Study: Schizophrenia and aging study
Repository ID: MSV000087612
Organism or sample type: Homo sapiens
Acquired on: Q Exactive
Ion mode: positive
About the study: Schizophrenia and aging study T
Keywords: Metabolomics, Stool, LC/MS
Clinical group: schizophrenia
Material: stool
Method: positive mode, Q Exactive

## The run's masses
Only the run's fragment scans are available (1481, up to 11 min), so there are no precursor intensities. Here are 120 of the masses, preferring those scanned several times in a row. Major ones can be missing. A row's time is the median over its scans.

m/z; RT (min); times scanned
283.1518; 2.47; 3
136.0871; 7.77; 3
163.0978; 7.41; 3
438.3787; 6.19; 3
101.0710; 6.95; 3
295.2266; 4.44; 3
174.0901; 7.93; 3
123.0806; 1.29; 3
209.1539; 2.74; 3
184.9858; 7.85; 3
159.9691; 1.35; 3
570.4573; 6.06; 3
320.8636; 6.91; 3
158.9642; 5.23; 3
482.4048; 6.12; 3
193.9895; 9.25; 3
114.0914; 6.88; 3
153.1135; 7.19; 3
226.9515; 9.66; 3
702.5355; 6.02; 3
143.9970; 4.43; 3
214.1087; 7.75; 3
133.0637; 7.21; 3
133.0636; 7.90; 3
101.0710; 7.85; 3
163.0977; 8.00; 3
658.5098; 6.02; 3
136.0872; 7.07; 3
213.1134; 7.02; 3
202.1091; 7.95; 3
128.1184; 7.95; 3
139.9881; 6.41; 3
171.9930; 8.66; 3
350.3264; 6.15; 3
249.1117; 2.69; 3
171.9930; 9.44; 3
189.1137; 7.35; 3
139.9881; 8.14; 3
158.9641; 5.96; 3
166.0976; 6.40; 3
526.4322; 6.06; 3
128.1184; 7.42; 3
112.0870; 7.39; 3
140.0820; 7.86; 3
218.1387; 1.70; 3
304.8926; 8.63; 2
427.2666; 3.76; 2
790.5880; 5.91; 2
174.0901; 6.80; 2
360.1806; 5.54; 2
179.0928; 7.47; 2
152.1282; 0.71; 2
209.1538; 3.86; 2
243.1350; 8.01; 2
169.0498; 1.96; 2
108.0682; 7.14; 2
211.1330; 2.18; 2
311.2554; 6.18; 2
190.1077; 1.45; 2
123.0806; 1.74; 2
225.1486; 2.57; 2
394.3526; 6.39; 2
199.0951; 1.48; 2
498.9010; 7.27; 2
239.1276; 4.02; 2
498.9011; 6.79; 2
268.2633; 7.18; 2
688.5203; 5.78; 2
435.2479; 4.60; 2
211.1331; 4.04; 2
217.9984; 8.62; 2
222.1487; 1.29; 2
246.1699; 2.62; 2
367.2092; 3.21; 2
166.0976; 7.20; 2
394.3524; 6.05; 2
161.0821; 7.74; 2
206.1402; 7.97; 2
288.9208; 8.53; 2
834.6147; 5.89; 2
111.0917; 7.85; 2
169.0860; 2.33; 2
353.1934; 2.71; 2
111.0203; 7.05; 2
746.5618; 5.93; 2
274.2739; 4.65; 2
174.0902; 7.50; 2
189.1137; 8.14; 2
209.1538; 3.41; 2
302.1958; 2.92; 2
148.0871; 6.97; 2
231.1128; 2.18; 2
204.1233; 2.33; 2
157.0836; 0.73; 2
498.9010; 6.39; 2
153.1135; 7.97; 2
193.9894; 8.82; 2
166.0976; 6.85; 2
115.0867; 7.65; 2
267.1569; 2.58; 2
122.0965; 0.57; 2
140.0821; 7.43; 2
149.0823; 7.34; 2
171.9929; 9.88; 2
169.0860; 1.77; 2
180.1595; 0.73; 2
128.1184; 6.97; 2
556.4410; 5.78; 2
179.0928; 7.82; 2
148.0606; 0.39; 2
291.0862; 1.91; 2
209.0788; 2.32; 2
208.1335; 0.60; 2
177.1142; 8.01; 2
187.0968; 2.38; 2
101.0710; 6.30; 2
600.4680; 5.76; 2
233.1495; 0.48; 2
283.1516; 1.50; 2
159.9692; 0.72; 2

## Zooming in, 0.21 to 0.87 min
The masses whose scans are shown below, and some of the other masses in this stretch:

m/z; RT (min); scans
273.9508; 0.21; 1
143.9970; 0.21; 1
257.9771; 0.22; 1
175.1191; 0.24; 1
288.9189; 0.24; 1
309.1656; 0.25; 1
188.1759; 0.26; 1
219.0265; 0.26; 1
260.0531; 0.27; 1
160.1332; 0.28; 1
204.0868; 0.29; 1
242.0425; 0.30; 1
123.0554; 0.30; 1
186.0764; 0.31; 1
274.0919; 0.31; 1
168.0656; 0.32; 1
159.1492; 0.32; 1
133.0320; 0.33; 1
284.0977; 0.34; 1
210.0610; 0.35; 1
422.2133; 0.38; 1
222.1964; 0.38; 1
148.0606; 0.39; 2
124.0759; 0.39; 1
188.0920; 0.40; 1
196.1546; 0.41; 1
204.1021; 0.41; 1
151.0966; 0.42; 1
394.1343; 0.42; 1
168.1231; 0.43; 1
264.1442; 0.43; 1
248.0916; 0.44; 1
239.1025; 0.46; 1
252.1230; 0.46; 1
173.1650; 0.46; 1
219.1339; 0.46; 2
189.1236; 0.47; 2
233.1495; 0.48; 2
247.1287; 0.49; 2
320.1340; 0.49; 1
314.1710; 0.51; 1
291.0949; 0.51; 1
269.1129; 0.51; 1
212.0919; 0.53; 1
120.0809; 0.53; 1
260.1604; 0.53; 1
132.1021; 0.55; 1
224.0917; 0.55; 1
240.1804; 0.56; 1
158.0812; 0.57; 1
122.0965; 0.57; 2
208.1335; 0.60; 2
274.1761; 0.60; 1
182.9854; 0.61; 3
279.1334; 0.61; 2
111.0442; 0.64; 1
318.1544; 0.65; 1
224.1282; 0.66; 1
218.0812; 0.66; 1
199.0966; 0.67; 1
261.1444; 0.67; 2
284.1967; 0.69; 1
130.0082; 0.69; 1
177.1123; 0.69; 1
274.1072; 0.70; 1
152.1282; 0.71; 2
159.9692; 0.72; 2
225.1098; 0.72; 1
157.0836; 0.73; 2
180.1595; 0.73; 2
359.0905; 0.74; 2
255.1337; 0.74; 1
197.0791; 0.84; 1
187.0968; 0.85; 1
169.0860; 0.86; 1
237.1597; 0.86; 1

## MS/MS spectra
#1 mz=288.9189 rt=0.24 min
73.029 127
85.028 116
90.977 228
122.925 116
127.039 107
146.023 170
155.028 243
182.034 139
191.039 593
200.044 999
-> Reads as inorganic or metal-containing ion. A better scan would help confirm this.

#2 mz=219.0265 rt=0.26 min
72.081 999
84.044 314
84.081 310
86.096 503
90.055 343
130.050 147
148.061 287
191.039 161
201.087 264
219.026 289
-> Low-mass fragments fit 130.050 C5H8NO3+, 90.055 C3H8NO2+, 84.044 C4H6NO+. Often a marker: 84.044 (glutamate or glutamine fragment); isomers are possible.

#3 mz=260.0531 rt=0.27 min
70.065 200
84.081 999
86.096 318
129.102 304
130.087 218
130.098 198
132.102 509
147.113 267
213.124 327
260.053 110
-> Likely formula C8H15NO6 ([M+K]+, ion C8H15KNO6+). This ion alone may not settle the call.
Peak formulas, by exact mass: 70.065 C4H8N+ loss of C4H7KO6; 84.081 C5H10N+ loss of C3H5KO6; 86.096 C5H12N+ loss of C3H3KO6; 130.087 C6H12NO2+ loss of C2H3KO4; 132.102 C6H14NO2+ loss of C2HKO4; 260.053 C8H15KNO6+ precursor

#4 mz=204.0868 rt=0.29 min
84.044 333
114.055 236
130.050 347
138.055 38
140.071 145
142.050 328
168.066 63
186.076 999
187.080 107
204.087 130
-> Likely formula C8H13NO5 ([M+H]+, ion C8H14NO5+). Likely class: Carboxylic acids and derivatives.
Peak formulas, by exact mass: 84.044 C4H6NO+ loss of C4H8O4; 114.055 C5H8NO2+ loss of C3H6O3; 130.050 C5H8NO3+ loss of C3H6O2; 140.071 C7H10NO2+ loss of CH2O2 + H2O; 142.050 C6H8NO3+ loss of C2H6O2; 168.066 C8H10NO3+ loss of 2 H2O; 186.076 C8H12NO4+ loss of H2O; 204.087 C8H14NO5+ precursor

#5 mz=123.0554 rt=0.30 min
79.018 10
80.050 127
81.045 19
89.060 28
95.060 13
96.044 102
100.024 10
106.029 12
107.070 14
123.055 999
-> The ion is C6H7N2O+. Likely class: Pyridines and derivatives.
Peak formulas, by exact mass: 79.018 C5H3O+ loss of CH4N2; 80.050 C5H6N+ loss of HNCO; 81.045 C4H5N2+ loss of C2H2O; 95.060 C5H7N2+ loss of CO; 96.044 C5H6NO+ loss of HCN; 106.029 C6H4NO+ loss of NH3; 123.055 C6H7N2O+ precursor

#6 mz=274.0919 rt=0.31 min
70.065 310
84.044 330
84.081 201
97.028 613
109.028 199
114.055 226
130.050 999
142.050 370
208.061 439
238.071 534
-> Tentative composition C11H16NO7+.
Peak formulas, by exact mass: 70.065 C4H8N+; 84.044 C4H6NO+ loss of C7H10O6; 84.081 C5H10N+ loss of C6H6O7; 97.028 C5H5O2+ loss of C6H11NO5; 109.028 C6H5O2+ loss of C5H11NO5; 114.055 C5H8NO2+ loss of C6H8O5; 130.050 C5H8NO3+ loss of C6H8O4; 142.050 C6H8NO3+ loss of C5H8O4; 208.061 C10H10NO4+; 238.071 C11H12NO5+ loss of 2 H2O

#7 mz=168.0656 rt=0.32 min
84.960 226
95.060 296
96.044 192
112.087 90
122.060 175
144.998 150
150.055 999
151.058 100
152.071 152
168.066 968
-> The ion is C8H10NO3+.
Peak formulas, by exact mass: 96.044 C5H6NO+ loss of C3H4O2; 122.060 C7H8NO+ loss of CH2O2; 150.055 C8H8NO2+ loss of H2O; 168.066 C8H10NO3+ precursor

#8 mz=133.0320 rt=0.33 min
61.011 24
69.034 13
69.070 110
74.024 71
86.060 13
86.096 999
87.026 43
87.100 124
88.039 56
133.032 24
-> Low-mass fragments fit 69.070 C5H9+.

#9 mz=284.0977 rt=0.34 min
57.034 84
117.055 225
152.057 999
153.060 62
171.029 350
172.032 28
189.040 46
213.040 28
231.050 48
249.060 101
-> Precursor loses H2O + NH3 to 249.060. Low-mass fragments fit 117.055 C5H9O3+, 57.034 C3H5O+.

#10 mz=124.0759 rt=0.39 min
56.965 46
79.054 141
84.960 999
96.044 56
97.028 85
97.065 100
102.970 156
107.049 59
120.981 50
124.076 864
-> The ion is C7H10NO+. A better scan would help confirm this.

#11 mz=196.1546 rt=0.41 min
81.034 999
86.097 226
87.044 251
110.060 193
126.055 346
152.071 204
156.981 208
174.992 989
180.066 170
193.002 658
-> Tentative composition C8H22NO4+. The call may need more than this one scan. Much of the strong signal is not assigned to this ion.

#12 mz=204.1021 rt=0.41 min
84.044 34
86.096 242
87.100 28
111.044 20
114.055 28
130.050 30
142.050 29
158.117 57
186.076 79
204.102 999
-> Tentative composition C12H14NO2+.

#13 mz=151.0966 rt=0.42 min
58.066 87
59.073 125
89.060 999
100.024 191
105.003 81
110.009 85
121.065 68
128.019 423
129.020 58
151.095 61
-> Likely Triethylene glycol, OCCOCCOCCO (C6H14O4, [M+H]+).
Peak formulas, by exact mass: 89.060 C4H9O2+ (*CCOCCO); 151.095 C6H15O4+ precursor
Possible structures for C6H14O4 [M+H]+ (probability): Triethylene glycol, OCCOCCOCCO 0.76; none of these 0.24

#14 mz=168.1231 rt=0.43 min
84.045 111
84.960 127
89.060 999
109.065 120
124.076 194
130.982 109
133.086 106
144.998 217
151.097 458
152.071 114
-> Appears at about the same time as scan 13, and the two masses fit one molecule, C6H14O4, as [M+H]+ there and [M+NH4]+ here. Tentatively Triethylene glycol, OCCOCCOCCO (C6H14O4, [M+NH4]+).
Peak formulas, by exact mass: 89.060 C4H9O2+; 133.086 C6H13O3+ loss of H2O + NH3; 151.097 C6H15O4+ loss of NH3
Possible structures for C6H14O4 [M+NH4]+ (probability): Triethylene glycol, OCCOCCOCCO 0.69; none of these 0.31

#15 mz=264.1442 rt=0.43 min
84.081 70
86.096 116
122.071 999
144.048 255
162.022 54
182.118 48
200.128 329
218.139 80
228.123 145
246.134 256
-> Tentative composition C11H22NO6+.

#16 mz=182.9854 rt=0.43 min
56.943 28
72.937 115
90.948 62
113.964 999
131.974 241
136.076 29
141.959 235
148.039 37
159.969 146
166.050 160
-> Reads as inorganic or metal-containing ion.

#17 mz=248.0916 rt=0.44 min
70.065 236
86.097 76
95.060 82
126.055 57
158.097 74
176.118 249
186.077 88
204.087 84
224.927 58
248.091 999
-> Tentative composition C13H14NO4+. A better scan would help confirm this.

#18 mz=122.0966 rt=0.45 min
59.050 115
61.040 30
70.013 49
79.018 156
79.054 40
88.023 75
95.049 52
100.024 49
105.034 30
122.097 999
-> The ion is C8H12N+. A better scan would help confirm this.

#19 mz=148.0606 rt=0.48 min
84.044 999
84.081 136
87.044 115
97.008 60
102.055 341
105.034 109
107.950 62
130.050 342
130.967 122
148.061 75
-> Best structure, with high confidence: glutamic acid, NC(CCC(=O)O)C(=O)O (C5H9NO4, [M+H]+).
Peak formulas, by exact mass: 84.044 C4H6NO+ loss of CH2O2 + H2O; 87.044 C4H7O2+ loss of CH3NO2; 102.055 C4H8NO2+ loss of CH2O2; 130.050 C5H8NO3+ loss of H2O; 148.061 C5H10NO4+ precursor
Possible structures for C5H9NO4 [M+H]+ (probability): glutamic acid, NC(CCC(=O)O)C(=O)O 0.93; none of these 0.07

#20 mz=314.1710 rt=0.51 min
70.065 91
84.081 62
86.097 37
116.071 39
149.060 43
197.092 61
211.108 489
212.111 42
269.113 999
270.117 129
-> Tentative composition C14H24N3O5+.
Peak formulas, by exact mass: 70.065 C4H8N+; 84.081 C5H10N+; 149.060 C9H9O2+ loss of C5H15N3O3; 197.092 C9H13N2O3+ loss of C5H11NO2; 211.108 C10H15N2O3+ loss of C4H9NO2; 269.113 C12H17N2O5+ loss of C2H7N

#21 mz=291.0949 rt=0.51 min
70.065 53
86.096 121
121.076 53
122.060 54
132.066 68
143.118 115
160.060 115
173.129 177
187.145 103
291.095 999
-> Likely formula C12H16N2O5 ([M+Na]+, ion C12H16N2NaO5+). This ion alone may not settle the call.
Peak formulas, by exact mass: 70.065 C4H8N+; 86.096 C5H12N+; 121.076 C7H9N2+ loss of C5H7NaO5; 122.060 C7H8NO+ loss of C5H8NNaO4; 132.066 C5H10NO3+ loss of C7H6NNaO2; 160.060 C6H10NO4+ loss of C6H6NNaO; 291.095 C12H16N2NaO5+ precursor

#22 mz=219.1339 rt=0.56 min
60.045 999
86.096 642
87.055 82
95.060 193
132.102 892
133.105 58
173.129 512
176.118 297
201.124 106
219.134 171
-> Likely formula C9H18N2O4 ([M+H]+, ion C9H19N2O4+). Likely class: Carboxylic acids and derivatives.
Peak formulas, by exact mass: 60.045 C2H6NO+ loss of C7H13NO3; 86.096 C5H12N+ loss of C4H7NO4; 87.055 C3H7N2O+ loss of C6H12O3; 95.060 C5H7N2+; 132.102 C6H14NO2+ loss of C3H5NO2; 173.129 C8H17N2O2+ loss of CH2O2; 201.124 C9H17N2O3+ loss of H2O; 219.134 C9H19N2O4+ precursor
Possible structures for C9H18N2O4 [M+H]+ (probability): Ser-Ile, CCC(C)C(NC(=O)C(N)CO)C(=O)O 0.06; Serylleucine, CC(C)CC(NC(=O)C(N)CO)C(=O)O 0.05; none of these 0.89

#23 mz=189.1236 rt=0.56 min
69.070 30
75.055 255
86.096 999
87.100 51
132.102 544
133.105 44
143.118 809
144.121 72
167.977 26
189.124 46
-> Likely formula C8H16N2O3 ([M+H]+, ion C8H17N2O3+). Likely class: Carboxylic acids and derivatives.
Peak formulas, by exact mass: 75.055 C2H7N2O+ loss of C6H10O2; 86.096 C5H12N+ loss of C3H5NO3; 132.102 C6H14NO2+ loss of C2H3NO; 143.118 C7H15N2O+ loss of CH2O2; 189.124 C8H17N2O3+ precursor
Possible structures for C8H16N2O3 [M+H]+ (probability): Gly-Ile, CCC(C)C(NC(=O)CN)C(=O)O 0.15; Gly-Leu, CC(C)CC(NC(=O)CN)C(=O)O 0.12; none of these 0.73

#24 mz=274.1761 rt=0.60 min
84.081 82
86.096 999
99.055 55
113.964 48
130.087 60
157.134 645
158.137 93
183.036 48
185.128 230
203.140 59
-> Likely formula C12H23N3O4 ([M+H]+, ion C12H24N3O4+). Likely class: Polypeptides.
Peak formulas, by exact mass: 84.081 C5H10N+ loss of C7H14N2O4; 86.096 C5H12N+ loss of C7H12N2O4; 99.055 C4H7N2O+ loss of C8H17NO3; 130.087 C6H12NO2+ loss of C6H12N2O2; 157.134 C8H17N2O+ loss of C4H7NO3; 185.128 C9H17N2O2+ loss of C3H7NO2; 203.140 C9H19N2O3+ loss of C3H5NO
Possible structures for C12H23N3O4 [M+H]+ (probability): Ile-Ala-Ala, CCC(C)C(N)C(=O)NC(C)C(=O)NC(C)C(=O)O 0.13; Leu-Ala-Ala, CC(C)CC(N)C(=O)NC(C)C(=O)NC(C)C(=O)O 0.07; Ala-Ile-Ala, CCC(C)C(NC(=O)C(C)N)C(=O)NC(C)C(=O)O 0.05; Ala-Leu-Ala, CC(C)CC(NC(=O)C(C)N)C(=O)NC(C)C(=O)O 0.03; none of these 0.72

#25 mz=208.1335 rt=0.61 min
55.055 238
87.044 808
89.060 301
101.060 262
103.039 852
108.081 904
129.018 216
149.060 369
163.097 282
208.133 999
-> The ion is C12H18NO2+.
Peak formulas, by exact mass: 55.055 C4H7+ loss of C8H11NO2; 87.044 C4H7O2+ loss of C8H11N; 101.060 C5H9O2+ loss of C7H9N; 108.081 C7H10N+ loss of C5H8O2; 149.060 C9H9O2+ loss of C3H9N; 208.133 C12H18NO2+ precursor

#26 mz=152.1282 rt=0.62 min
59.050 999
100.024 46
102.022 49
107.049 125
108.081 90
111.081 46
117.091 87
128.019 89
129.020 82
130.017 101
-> Likely formula C6H14O3 ([M+NH4]+, ion C6H18NO3+). Likely class: Organooxygen compounds.
Peak formulas, by exact mass: 59.050 C3H7O+; 117.091 C6H13O2+ loss of H2O + NH3
Possible structures for C6H14O3 [M+NH4]+ (probability): poly(propylene glycol) macromolecule, CC(O)COC(C)CO 0.11; 1,1'-oxydi-2-propanol, CC(O)COCC(C)O 0.07; none of these 0.82

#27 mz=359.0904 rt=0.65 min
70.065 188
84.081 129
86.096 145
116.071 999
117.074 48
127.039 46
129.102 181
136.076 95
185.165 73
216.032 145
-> Likely formula C14H18N2O7S ([M+H]+, ion C14H19N2O7S+). Likely class: Carboxylic acids and derivatives.
Peak formulas, by exact mass: 70.065 C4H8N+; 84.081 C5H10N+; 86.096 C5H12N+; 116.071 C5H10NO2+; 127.039 C6H7O3+; 129.102 C6H13N2O+; 136.076 C8H10NO+; 216.032 C8H10NO4S+ loss of C6H9NO3
Possible structures for C14H18N2O7S [M+H]+ (probability): NC(Cc1ccc(OS(=O)(=O)O)cc1)C(=O)N1CCCC1C(=O)O (in silico) 0.21; none of these 0.79

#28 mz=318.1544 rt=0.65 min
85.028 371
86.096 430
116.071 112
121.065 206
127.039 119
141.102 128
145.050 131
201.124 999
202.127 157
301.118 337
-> The ion is C14H24NO7+. A better scan would help confirm this.

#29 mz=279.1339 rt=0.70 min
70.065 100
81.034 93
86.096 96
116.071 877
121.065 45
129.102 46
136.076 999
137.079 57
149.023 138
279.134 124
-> Level 2: tyrosyl-proline | C14H18N2O4 | [M+H]+ | NC(Cc1ccc(O)cc1)C(=O)N1CCCC1C(=O)O. (Carboxylic acids and derivatives).
Peak formulas, by exact mass: 70.065 C4H8N+ pyrrolinium (proline/pyrrolidine immonium); 86.096 C5H12N+ loss of C9H7NO4; 116.071 C5H10NO2+ (*N1CCCC1C(=O)O); 121.065 C8H9O+ loss of C6H10N2O3; 136.076 C8H10NO+ tyrosine immonium; 149.023 C8H5O3+ loss of C6H14N2O; 279.134 C14H19N2O4+ precursor

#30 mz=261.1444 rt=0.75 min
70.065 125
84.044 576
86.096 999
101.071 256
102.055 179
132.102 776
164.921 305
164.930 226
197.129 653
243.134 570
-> Likely formula C11H20N2O5 ([M+H]+, ion C11H21N2O5+). Likely class: Carboxylic acids and derivatives.
Peak formulas, by exact mass: 70.065 C4H8N+ loss of C7H13NO5; 84.044 C4H6NO+ loss of C7H15NO4; 86.096 C5H12N+ loss of C6H9NO5; 101.071 C4H9N2O+ loss of C7H12O4; 102.055 C4H8NO2+ loss of C7H13NO3; 132.102 C6H14NO2+ loss of C5H7NO3; 197.129 C10H17N2O2+ loss of CH2O2 + H2O; 243.134 C11H19N2O4+ loss of H2O
Possible structures for C11H20N2O5 [M+H]+ (probability): glutamylisoleucine, CCC(C)C(NC(=O)C(N)CCC(=O)O)C(=O)O 0.43; Glu-Leu, CC(C)CC(NC(=O)C(N)CCC(=O)O)C(=O)O 0.03; gamma-Glu-Ile, CCC(C)C(NC(=O)CCC(N)C(=O)O)C(=O)O 0.03; none of these 0.51

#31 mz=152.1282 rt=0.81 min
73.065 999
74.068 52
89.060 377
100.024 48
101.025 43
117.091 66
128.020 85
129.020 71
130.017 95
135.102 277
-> Tentatively 2-(2-Ethoxyethoxy)ethanol, CCOCCOCCO (C6H14O3, [M+NH4]+). Likely class: Organooxygen compounds.
Peak formulas, by exact mass: 73.065 C4H9O+; 89.060 C4H9O2+; 117.091 C6H13O2+ loss of H2O + NH3; 135.102 C6H15O3+ loss of NH3
Possible structures for C6H14O3 [M+NH4]+ (probability): 2-(2-Ethoxyethoxy)ethanol, CCOCCOCCO 0.69; none of these 0.31

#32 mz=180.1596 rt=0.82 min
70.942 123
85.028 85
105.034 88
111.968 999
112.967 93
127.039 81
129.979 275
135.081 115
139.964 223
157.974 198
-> Reads as inorganic or metal-containing ion. A better scan would help confirm this.

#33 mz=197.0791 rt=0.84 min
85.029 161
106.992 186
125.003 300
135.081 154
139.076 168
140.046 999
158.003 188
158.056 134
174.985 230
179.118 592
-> Low-mass fragments fit 140.046 C5H6N3O2+, 135.081 C9H11O+, 85.029 C4H5O2+.

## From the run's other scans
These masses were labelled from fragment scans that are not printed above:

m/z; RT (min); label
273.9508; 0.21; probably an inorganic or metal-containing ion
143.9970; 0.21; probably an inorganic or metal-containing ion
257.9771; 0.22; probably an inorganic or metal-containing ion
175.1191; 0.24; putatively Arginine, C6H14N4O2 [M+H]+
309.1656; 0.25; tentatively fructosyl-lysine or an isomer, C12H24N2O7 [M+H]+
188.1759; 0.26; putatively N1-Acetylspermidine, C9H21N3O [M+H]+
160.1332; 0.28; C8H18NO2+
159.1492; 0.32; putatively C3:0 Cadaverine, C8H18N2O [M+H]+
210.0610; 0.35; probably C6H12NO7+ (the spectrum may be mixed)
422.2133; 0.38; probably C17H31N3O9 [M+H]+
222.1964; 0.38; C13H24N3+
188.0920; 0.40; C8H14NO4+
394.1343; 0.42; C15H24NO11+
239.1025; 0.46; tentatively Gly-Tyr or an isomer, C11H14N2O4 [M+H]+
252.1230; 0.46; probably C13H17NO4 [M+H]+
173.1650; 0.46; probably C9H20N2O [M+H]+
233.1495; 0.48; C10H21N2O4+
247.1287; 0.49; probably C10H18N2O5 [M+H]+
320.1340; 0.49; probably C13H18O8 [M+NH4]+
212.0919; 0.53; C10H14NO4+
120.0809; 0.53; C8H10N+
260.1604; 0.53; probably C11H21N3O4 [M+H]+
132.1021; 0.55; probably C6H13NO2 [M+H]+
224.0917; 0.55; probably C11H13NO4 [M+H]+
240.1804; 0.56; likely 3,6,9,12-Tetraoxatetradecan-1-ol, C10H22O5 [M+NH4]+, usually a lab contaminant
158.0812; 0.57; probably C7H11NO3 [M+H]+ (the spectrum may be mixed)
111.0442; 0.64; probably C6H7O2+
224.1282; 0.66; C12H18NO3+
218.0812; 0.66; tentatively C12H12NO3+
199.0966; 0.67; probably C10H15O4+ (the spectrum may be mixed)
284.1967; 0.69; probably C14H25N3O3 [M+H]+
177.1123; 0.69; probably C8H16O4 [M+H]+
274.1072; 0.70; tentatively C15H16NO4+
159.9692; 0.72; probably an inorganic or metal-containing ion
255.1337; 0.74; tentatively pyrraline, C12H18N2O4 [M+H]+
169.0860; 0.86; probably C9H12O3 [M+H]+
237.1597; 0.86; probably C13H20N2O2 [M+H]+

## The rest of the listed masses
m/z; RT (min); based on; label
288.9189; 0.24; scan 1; probably an inorganic or metal-containing ion
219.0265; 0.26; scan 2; unassigned
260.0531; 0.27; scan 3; probably C8H15NO6 [M+K]+
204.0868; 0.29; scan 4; probably C8H13NO5 [M+H]+
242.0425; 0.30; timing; probably [M+K]+ of the molecule that gives 204.0868 (C8H13NO5)
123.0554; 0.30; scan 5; C6H7N2O+
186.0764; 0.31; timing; probably [M+H-H2O]+ of the molecule that gives 204.0868 (C8H13NO5)
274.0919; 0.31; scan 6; tentatively C11H16NO7+
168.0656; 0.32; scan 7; C8H10NO3+
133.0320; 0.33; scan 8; unassigned
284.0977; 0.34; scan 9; unassigned
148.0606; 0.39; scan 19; glutamic acid, C5H9NO4 [M+H]+
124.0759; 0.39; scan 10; probably C7H10NO+
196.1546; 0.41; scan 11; tentatively C8H22NO4+ (the spectrum may be mixed)
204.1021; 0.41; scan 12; tentatively C12H14NO2+
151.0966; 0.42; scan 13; likely Triethylene glycol, C6H14O4 [M+H]+, usually a lab contaminant
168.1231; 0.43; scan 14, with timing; probably [M+NH4]+ of the molecule that gives 151.0966 (likely Triethylene glycol), usually a lab contaminant
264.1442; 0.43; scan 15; tentatively C11H22NO6+
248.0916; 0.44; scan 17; tentatively C13H14NO4+
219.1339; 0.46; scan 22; probably C9H18N2O4 [M+H]+
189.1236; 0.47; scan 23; probably C8H16N2O3 [M+H]+
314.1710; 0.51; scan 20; tentatively C14H24N3O5+
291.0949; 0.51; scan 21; probably C12H16N2O5 [M+Na]+
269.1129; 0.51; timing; probably [M+H]+ of the molecule that gives 291.0949 (C12H16N2O5)
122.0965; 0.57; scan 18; probably C8H12N+
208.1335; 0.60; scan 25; C12H18NO2+
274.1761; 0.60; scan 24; probably C12H23N3O4 [M+H]+
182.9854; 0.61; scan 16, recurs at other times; probably an inorganic or metal-containing ion (perhaps background, or a peak's tail)
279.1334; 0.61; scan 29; putatively tyrosyl-proline, C14H18N2O4 [M+H]+
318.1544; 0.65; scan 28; probably C14H24NO7+
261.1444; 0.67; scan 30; probably C11H20N2O5 [M+H]+
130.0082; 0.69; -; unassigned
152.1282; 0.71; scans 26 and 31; tentatively 2-(2-Ethoxyethoxy)ethanol, C6H14O3 [M+NH4]+, usually a lab contaminant
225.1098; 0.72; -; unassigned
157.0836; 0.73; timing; probably [M+Na]+ of the molecule that gives 152.1282 (tentatively 2-(2-Ethoxyethoxy)ethanol), usually a lab contaminant
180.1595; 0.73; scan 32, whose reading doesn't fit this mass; unassigned
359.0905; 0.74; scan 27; probably C14H18N2O7S [M+H]+
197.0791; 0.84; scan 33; unassigned
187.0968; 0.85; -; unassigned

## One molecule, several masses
- At 0.29 min, 3 masses probably come from one molecule, C8H13NO5: 204.0868 [M+H]+, 242.0425 [M+K]+ and 186.0764 [M+H-H2O]+.
- At 0.42 min, 2 masses probably come from one molecule, likely Triethylene glycol (C6H14O4), usually a lab contaminant: 151.0966 [M+H]+ and 168.1231 [M+NH4]+.
- At 0.51 min, 2 masses probably come from one molecule, C12H16N2O5: 291.0949 [M+Na]+ and 269.1129 [M+H]+.
- At 0.71 min, 2 masses probably come from one molecule, tentatively 2-(2-Ethoxyethoxy)ethanol (C6H14O3), usually a lab contaminant: 152.1282 [M+NH4]+ and 157.0836 [M+Na]+.